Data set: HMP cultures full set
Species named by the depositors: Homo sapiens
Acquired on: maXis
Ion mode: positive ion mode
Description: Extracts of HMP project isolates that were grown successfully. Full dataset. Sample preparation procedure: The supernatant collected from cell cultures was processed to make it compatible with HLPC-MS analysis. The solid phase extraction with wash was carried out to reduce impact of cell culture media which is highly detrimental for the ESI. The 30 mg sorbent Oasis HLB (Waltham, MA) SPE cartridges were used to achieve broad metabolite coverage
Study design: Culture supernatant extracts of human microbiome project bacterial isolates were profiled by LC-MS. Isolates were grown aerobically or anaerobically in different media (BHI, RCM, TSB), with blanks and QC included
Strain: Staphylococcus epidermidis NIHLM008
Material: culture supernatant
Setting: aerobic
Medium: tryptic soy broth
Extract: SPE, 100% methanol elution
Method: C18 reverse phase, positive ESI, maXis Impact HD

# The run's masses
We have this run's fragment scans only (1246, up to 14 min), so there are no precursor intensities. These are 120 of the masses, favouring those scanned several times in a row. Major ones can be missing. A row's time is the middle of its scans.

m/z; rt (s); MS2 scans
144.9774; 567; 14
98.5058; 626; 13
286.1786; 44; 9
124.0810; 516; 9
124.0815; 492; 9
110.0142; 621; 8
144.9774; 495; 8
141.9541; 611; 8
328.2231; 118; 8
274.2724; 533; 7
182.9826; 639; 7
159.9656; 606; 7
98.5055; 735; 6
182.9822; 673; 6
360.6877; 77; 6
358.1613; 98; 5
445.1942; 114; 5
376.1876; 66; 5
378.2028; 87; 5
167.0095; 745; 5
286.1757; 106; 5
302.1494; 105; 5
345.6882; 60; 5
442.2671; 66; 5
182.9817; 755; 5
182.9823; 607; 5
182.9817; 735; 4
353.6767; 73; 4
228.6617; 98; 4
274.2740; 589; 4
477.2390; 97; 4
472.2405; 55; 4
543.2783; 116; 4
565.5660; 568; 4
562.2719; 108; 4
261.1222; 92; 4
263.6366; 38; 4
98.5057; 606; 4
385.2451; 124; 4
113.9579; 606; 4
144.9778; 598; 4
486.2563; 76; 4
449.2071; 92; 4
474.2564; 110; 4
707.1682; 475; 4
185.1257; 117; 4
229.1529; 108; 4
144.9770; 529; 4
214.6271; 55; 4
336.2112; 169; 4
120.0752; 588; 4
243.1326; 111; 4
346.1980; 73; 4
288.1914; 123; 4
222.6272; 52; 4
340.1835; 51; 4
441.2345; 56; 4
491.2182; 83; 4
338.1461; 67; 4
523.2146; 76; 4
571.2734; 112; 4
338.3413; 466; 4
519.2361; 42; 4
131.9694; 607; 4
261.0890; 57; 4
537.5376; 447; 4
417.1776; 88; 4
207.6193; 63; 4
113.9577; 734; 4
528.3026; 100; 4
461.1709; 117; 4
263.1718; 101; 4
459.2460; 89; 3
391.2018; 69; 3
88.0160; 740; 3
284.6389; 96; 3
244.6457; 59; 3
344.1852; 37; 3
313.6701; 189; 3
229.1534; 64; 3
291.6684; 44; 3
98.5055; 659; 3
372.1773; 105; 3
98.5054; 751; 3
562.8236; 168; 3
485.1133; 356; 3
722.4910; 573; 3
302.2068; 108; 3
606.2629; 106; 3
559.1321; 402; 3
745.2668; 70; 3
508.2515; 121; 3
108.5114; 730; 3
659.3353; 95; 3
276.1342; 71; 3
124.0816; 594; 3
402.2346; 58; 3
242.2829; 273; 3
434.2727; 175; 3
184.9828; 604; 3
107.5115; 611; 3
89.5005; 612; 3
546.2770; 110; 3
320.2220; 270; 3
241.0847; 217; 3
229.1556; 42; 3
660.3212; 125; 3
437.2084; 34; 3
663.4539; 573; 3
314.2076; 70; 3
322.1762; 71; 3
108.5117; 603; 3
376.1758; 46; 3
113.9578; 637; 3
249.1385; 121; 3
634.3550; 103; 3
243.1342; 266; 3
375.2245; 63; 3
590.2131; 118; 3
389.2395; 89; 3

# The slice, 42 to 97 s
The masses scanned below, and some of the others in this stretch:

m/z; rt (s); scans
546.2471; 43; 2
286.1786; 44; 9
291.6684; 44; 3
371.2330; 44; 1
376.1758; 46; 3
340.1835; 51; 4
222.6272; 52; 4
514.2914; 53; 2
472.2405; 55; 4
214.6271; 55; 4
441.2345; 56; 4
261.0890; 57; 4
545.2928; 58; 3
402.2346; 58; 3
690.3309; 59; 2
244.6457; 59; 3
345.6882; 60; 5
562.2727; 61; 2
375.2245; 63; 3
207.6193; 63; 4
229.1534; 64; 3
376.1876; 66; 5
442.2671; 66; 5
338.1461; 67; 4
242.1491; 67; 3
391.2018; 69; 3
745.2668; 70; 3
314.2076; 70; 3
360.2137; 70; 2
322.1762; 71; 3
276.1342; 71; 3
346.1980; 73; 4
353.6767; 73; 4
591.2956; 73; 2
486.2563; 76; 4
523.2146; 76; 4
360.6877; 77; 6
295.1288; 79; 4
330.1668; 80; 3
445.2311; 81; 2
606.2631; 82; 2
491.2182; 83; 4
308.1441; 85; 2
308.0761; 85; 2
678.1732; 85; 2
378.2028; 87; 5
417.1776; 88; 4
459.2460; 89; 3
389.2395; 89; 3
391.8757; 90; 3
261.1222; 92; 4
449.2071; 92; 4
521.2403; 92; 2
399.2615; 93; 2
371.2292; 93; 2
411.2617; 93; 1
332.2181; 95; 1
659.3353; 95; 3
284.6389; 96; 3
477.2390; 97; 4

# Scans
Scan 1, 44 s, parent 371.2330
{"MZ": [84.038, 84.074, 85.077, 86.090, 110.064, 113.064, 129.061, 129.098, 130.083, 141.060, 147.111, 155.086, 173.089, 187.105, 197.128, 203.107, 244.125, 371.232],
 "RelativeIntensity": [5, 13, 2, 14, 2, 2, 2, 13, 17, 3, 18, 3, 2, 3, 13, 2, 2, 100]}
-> Low-mass fragments fit 155.086 C12H11+, 147.111 C6H15N2O2+.

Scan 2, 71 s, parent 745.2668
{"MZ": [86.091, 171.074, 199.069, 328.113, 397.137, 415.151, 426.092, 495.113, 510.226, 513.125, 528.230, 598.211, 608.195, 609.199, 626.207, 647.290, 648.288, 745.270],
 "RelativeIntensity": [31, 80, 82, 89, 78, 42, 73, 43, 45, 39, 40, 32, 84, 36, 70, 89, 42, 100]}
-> Mass differences fit H3PO4 to 647.290.

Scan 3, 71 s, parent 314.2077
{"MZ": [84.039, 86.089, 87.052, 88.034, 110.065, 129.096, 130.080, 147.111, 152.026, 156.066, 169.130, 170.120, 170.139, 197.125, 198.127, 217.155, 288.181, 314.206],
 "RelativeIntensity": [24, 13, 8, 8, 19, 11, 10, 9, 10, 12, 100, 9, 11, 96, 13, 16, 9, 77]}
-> Ion formula C15H28N3O4+; adduct and structure open. This scan alone may not settle the call. Some main peaks are unassigned, so the spectrum may be mixed.

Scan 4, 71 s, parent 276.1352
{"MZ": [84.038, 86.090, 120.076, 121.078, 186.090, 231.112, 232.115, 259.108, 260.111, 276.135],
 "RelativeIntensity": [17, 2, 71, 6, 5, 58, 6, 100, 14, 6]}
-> Tentative composition C14H18N3O3+.
Peak formulas, by exact mass: 120.076: C3H10N3O2+ | 186.090: C12H12NO+ (C2H6N2O2 lost) | 231.112: C13H15N2O2+ (CH3NO lost) | 259.108: C14H15N2O3+ (NH3 lost) | 276.135: C14H18N3O3+ precursor
Structure candidates for C14H17N3O3 [M+H]+, most likely first: Cyclo(S-Phe-S-Gln), NC(=O)CCC1NC(=O)C(Cc2ccccc2)NC1=O: 0.45 | other: 0.55

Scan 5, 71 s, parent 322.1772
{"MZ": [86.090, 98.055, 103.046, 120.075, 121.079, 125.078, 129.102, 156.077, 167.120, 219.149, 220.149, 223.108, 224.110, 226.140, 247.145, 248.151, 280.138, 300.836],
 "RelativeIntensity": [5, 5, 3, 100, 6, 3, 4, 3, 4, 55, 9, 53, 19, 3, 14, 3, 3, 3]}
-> Likely formula C16H23N3O4 ([M+H]+, ion C16H24N3O4+). This scan alone may not settle the call.
Peak formulas, by exact mass: 120.075: C3H10N3O2+ | 219.149: C13H19N2O+ | 223.108: C11H15N2O3+ (C5H9NO lost) | 247.145: C14H19N2O2+ (C2H5NO2 lost)
Structure candidates for C16H23N3O4 [M+H]+, most likely first: Val-Phe-Gly, CC(C)C(N)C(=O)NC(Cc1ccccc1)C(=O)NCC(=O)O: 0.27 | Phe-Val-Gly, CC(C)C(NC(=O)C(N)Cc1ccccc1)C(=O)NCC(=O)O: 0.05 | other: 0.68

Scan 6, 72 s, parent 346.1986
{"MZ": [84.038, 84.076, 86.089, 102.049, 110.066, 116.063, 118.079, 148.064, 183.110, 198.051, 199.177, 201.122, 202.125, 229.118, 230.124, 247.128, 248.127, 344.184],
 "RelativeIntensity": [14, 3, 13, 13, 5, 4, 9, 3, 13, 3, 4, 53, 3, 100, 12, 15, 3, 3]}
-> Likely formula C15H27N3O6 ([M+H]+, ion C15H28N3O6+).
Peak formulas, by exact mass: 201.122: C9H17N2O3+ | 229.118: C10H17N2O4+ | 247.128: C10H19N2O5+ (C5H9NO lost)
Structure candidates for C15H27N3O6 [M+H]+, most likely first: Val-Glu-Val, CC(C)C(N)C(=O)NC(CCC(=O)O)C(=O)NC(C(=O)O)C(C)C: 0.08 | Glu-Val-Val, CC(C)C(NC(=O)C(NC(=O)C(N)CCC(=O)O)C(C)C)C(=O)O: 0.03 | other: 0.89

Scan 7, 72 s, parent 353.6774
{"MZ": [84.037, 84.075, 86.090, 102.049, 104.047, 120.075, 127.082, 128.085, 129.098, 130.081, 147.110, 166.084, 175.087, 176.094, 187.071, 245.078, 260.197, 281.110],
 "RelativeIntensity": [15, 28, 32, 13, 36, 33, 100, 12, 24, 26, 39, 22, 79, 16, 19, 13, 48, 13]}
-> Unknown.

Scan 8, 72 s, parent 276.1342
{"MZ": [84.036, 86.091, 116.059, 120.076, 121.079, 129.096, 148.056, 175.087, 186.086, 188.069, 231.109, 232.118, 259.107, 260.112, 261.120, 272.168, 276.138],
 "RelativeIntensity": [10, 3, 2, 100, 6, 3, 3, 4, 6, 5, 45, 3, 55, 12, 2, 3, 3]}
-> Tentative composition C14H18N3O3+.
Peak formulas, by exact mass: 120.076: C3H10N3O2+ | 186.086: C7H12N3O3+ (C7H6 lost) | 188.069: C11H10NO2+ (C3H8N2O lost) | 259.107: C14H15N2O3+ (NH3 lost)
Structure candidates for C14H17N3O3 [M+H]+, most likely first: Cyclo(S-Phe-S-Gln), NC(=O)CCC1NC(=O)C(Cc2ccccc2)NC1=O: 0.45 | other: 0.55

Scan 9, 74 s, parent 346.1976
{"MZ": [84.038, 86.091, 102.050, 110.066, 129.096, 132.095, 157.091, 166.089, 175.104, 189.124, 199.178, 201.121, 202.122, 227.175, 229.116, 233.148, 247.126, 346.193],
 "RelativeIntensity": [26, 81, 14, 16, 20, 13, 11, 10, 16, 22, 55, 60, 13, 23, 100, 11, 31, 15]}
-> Likely formula C15H27N3O6 ([M+H]+, ion C15H28N3O6+).

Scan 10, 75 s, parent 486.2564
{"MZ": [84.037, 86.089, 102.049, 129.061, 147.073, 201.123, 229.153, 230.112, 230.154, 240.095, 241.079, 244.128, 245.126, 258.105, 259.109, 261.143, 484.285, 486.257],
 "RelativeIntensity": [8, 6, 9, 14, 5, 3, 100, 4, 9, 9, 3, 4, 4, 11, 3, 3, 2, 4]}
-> Tentative composition C21H36N5O8+.
Peak formulas, by exact mass: 229.153: C11H21N2O3+ | 486.257: C21H36N5O8+ precursor

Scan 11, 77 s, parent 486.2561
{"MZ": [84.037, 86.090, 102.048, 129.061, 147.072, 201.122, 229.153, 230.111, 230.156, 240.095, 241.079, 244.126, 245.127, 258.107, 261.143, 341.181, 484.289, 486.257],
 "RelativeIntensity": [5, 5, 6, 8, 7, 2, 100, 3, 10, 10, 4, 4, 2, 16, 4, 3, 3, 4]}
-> Likely formula C21H35N5O8 ([M+H]+, ion C21H36N5O8+).
Peak formulas, by exact mass: 258.107: C10H16N3O5+ | 486.257: C21H36N5O8+ precursor
Structure candidates for C21H35N5O8 [M+H]+, most likely first: CCC(C)C(NC(=O)C1CCCN1C(=O)C(CCC(N)=O)NC(=O)C(N)CCC(=O)O)C(=O)O (in silico): 0.06 | CC(C)CC(NC(=O)C1CCCN1C(=O)C(CCC(N)=O)NC(=O)C(N)CCC(=O)O)C(=O)O (in silico): 0.05 | other: 0.89

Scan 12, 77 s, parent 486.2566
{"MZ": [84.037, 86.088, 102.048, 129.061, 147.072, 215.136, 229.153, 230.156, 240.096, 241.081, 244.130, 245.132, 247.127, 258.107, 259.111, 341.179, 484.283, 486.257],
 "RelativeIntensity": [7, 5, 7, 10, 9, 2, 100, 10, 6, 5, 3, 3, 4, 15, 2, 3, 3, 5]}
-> Likely formula C21H35N5O8 ([M+H]+, ion C21H36N5O8+).
Peak formulas, by exact mass: 229.153: C11H21N2O3+ | 240.096: C10H14N3O4+ | 241.081: C10H13N2O5+ | 258.107: C10H16N3O5+ | 486.257: C21H36N5O8+ precursor
Structure candidates for C21H35N5O8 [M+H]+, most likely first: CCC(C)C(NC(=O)C1CCCN1C(=O)C(CCC(N)=O)NC(=O)C(N)CCC(=O)O)C(=O)O (in silico): 0.06 | CC(C)CC(NC(=O)C1CCCN1C(=O)C(CCC(N)=O)NC(=O)C(N)CCC(=O)O)C(=O)O (in silico): 0.05 | other: 0.89

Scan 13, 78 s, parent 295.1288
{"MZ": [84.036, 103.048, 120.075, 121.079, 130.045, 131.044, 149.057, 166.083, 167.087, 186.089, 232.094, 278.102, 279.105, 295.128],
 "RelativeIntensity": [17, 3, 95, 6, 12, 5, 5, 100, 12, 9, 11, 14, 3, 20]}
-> Likely formula C14H18N2O5 ([M+H]+, ion C14H19N2O5+).

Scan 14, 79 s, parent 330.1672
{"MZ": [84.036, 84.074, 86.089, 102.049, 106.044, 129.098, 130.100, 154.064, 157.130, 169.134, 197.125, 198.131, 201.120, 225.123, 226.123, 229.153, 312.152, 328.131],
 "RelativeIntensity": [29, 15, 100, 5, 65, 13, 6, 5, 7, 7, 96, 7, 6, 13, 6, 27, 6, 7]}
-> Tentative composition C14H24N3O6+. This scan alone may not settle the call. Some main peaks are unassigned, so the spectrum may be mixed.

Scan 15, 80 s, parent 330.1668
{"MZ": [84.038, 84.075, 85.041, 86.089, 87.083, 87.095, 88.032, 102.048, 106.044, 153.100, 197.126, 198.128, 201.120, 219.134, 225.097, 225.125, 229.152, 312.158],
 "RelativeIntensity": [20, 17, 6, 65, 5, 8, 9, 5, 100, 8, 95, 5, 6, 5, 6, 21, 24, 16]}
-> Tentative composition C14H24N3O6+. This scan alone may not settle the call. Some main peaks are unassigned, so the spectrum may be mixed.

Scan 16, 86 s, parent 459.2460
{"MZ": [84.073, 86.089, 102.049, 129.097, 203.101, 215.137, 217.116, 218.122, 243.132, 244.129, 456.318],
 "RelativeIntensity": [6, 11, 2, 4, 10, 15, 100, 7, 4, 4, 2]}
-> Tentative composition C20H35N4O8+. This scan alone may not settle the call.
Peak formulas, by exact mass: 203.101: C8H15N2O4+ | 215.137: C10H19N2O3+ | 217.116: C9H17N2O4+

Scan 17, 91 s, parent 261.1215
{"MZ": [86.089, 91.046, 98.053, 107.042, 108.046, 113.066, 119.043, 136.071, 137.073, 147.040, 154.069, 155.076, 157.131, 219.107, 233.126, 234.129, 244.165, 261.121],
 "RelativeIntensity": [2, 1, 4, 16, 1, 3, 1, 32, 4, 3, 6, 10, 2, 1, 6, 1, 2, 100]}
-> Tentative composition C14H17N2O3+. This scan alone may not settle the call.

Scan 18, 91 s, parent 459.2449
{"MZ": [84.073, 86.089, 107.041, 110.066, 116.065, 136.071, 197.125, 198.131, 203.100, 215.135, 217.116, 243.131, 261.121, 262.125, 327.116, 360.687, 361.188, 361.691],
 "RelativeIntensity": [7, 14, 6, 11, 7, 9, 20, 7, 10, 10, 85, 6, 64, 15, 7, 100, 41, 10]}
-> Likely formula C20H34N4O8 ([M+H]+, ion C20H35N4O8+). This scan alone may not settle the call.
Peak formulas, by exact mass: 136.071: C3H10N3O3+ | 197.125: C5H17N4O4+ | 217.116: C9H17N2O4+ | 327.116: C14H19N2O7+ | 361.188: C18H25N4O4+
Structure candidates for C20H34N4O8 [M+H]+, most likely first: CCC(C)C(NC(=O)C(N)CCC(=O)O)C(=O)N1CCCC1C(=O)NC(C(=O)O)C(C)O (in silico): 0.13 | CC(C)CC(NC(=O)C(N)CCC(=O)O)C(=O)N1CCCC1C(=O)NC(C(=O)O)C(C)O (in silico): 0.03 | other: 0.84

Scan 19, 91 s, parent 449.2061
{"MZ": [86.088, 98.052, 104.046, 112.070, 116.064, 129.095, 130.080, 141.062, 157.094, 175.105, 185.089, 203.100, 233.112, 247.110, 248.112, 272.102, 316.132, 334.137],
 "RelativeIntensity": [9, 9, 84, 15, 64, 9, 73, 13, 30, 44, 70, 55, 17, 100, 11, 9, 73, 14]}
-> Tentative composition C18H33N4O7S+. This scan alone may not settle the call.
Peak formulas, by exact mass: 247.110: C10H19N2O3S+ | 316.132: C13H22N3O4S+ | 334.137: C16H20N3O5+
Structure candidates for C18H32N4O7S [M+H]+, most likely first: CSCCC(NC(=O)C(NC(=O)C(N)C(C)O)C(C)O)C(=O)N1CCCC1C(=O)O: 0.24 | other: 0.76

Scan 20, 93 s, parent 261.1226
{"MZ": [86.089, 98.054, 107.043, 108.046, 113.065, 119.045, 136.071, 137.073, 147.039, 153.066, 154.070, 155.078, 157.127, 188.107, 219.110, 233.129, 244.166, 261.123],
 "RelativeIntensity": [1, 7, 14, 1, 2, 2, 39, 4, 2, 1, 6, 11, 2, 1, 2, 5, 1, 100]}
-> Tentative composition C14H17N2O3+. This scan alone may not settle the call.

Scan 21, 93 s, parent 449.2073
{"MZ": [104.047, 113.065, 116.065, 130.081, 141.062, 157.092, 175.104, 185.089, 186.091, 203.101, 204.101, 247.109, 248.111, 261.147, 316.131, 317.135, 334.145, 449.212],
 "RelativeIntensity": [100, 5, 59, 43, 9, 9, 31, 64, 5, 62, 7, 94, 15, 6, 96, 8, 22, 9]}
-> [M+H]+ of C18H32N4O7S; a weak lead is CSCCC(NC(=O)C(NC(=O)C(N)C(C)O)C(C)O)C(=O)N1CCCC1C(=O)O or something close to it. Likely class: Carboxylic acids and derivatives.
Peak formulas, by exact mass: 203.101: C8H15N2O4+ | 204.101: C12H14NO2+ | 247.109: C10H19N2O3S+ | 261.147: C16H21O3+ | 316.131: C13H22N3O4S+

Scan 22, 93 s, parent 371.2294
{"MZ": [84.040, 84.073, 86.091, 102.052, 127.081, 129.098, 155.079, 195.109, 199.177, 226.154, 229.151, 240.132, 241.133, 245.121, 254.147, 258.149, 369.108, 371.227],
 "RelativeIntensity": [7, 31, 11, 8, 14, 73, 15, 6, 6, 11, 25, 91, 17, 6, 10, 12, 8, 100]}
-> Tentative composition C17H31N4O5+. This scan alone may not settle the call.

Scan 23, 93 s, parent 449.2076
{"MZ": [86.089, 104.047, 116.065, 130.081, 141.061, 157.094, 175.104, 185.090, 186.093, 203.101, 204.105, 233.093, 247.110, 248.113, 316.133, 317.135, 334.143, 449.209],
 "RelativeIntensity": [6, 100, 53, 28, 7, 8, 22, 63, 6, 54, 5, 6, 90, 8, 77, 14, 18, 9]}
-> [M+H]+ of C18H32N4O7S; a weak lead is CSCCC(NC(=O)C(NC(=O)C(N)C(C)O)C(C)O)C(=O)N1CCCC1C(=O)O or something close to it. Likely class: Carboxylic acids and derivatives.
Peak formulas, by exact mass: 203.101: C8H15N2O4+ | 247.110: C10H19N2O3S+ | 334.143: C13H24N3O5S+ | 449.209: C18H33N4O7S+ precursor

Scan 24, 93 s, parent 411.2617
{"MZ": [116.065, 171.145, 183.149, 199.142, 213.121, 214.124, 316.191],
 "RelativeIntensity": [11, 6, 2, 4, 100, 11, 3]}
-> Likely CC(C)C(N)C(=O)NC(C(=O)N1CCCC1C(=O)N1CCCC1C(=O)O)C(C)C or a close isomer (C20H34N4O5, [M+H]+).
Peak formulas, by exact mass: 213.121: C10H17N2O3+

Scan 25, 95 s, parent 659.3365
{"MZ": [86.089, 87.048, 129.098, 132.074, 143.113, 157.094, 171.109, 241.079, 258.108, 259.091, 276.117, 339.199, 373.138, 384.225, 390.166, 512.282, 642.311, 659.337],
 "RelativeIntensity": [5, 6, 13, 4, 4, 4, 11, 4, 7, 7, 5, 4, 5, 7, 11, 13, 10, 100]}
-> Likely formula C27H46N8O11 ([M+H]+, ion C27H47N8O11+). This scan alone may not settle the call.
Peak formulas, by exact mass: 373.138: C16H23NO9+• | 642.311: C27H44N7O11+ (NH3 lost) | 659.337: C27H47N8O11+ precursor

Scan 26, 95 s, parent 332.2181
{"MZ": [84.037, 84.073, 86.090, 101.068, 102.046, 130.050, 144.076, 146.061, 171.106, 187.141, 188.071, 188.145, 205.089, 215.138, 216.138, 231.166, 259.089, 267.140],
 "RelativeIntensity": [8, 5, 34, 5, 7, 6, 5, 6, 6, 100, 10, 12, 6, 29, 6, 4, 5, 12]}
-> Likely formula C15H29N3O5 ([M+H]+, ion C15H30N3O5+).

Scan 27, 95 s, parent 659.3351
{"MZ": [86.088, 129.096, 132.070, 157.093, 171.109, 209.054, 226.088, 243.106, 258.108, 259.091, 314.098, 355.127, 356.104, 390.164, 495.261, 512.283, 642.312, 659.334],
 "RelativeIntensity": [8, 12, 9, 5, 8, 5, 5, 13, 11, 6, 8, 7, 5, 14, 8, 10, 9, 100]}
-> Likely formula C27H46N8O11 ([M+H]+, ion C27H47N8O11+). This scan alone may not settle the call.
Peak formulas, by exact mass: 390.164: C19H24N3O6+ | 642.312: C27H44N7O11+ (NH3 lost) | 659.334: C27H47N8O11+ precursor

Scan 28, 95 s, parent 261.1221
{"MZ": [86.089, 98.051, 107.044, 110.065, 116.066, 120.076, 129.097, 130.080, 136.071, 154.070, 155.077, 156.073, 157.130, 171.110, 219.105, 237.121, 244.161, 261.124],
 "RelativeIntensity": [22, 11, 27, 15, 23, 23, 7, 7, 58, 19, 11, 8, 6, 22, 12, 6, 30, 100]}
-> Tentative composition C14H17N2O3+. This scan alone may not settle the call. Some main peaks are unassigned, so the spectrum may be mixed.

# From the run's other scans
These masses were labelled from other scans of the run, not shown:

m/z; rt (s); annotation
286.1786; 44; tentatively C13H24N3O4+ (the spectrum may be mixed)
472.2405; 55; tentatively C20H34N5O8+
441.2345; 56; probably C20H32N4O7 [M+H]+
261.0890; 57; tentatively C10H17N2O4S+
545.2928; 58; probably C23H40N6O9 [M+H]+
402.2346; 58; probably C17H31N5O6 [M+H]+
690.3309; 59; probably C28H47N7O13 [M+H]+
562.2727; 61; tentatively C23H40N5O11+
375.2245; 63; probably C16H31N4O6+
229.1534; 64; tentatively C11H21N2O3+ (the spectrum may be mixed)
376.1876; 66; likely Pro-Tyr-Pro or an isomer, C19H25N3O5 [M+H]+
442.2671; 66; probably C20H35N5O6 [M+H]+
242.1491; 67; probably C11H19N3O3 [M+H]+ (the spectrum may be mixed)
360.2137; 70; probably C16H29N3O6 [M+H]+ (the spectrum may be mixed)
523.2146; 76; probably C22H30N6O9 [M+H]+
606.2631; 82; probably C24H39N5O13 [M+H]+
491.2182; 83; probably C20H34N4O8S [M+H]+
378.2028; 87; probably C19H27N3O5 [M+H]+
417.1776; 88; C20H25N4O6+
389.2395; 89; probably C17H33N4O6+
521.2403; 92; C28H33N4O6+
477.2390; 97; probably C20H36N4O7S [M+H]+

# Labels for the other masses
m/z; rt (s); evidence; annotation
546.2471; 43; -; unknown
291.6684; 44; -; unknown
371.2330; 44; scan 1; unknown
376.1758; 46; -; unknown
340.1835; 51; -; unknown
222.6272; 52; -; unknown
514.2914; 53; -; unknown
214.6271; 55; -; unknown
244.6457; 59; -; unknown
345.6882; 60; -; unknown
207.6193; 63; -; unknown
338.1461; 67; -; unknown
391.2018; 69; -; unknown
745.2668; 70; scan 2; unknown
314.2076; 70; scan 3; probably C15H28N3O4+ (the spectrum may be mixed)
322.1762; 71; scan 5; probably C16H23N3O4 [M+H]+
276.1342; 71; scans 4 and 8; tentatively C14H18N3O3+
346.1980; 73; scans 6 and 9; probably C15H27N3O6 [M+H]+
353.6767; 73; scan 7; unknown
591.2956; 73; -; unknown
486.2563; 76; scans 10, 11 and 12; probably C21H35N5O8 [M+H]+
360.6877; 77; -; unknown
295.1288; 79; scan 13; probably C14H18N2O5 [M+H]+
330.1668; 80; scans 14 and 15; tentatively C14H24N3O6+ (the spectrum may be mixed)
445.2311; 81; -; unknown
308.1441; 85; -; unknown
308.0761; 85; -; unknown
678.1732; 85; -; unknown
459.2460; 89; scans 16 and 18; probably C20H34N4O8 [M+H]+
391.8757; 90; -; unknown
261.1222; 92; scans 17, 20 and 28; tentatively C14H17N2O3+
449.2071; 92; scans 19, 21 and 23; tentatively CSCCC(NC(=O)C(NC(=O)C(N)C(C)O)C(C)O)C(=O)N1CCCC1C(=O)O or an isomer, C18H32N4O7S [M+H]+
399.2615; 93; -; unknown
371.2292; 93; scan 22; tentatively C17H31N4O5+
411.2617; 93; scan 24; likely CC(C)C(N)C(=O)NC(C(=O)N1CCCC1C(=O)N1CCCC1C(=O)O)C(C)C or an isomer, C20H34N4O5 [M+H]+
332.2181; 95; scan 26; probably C15H29N3O5 [M+H]+
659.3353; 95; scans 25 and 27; probably C27H46N8O11 [M+H]+
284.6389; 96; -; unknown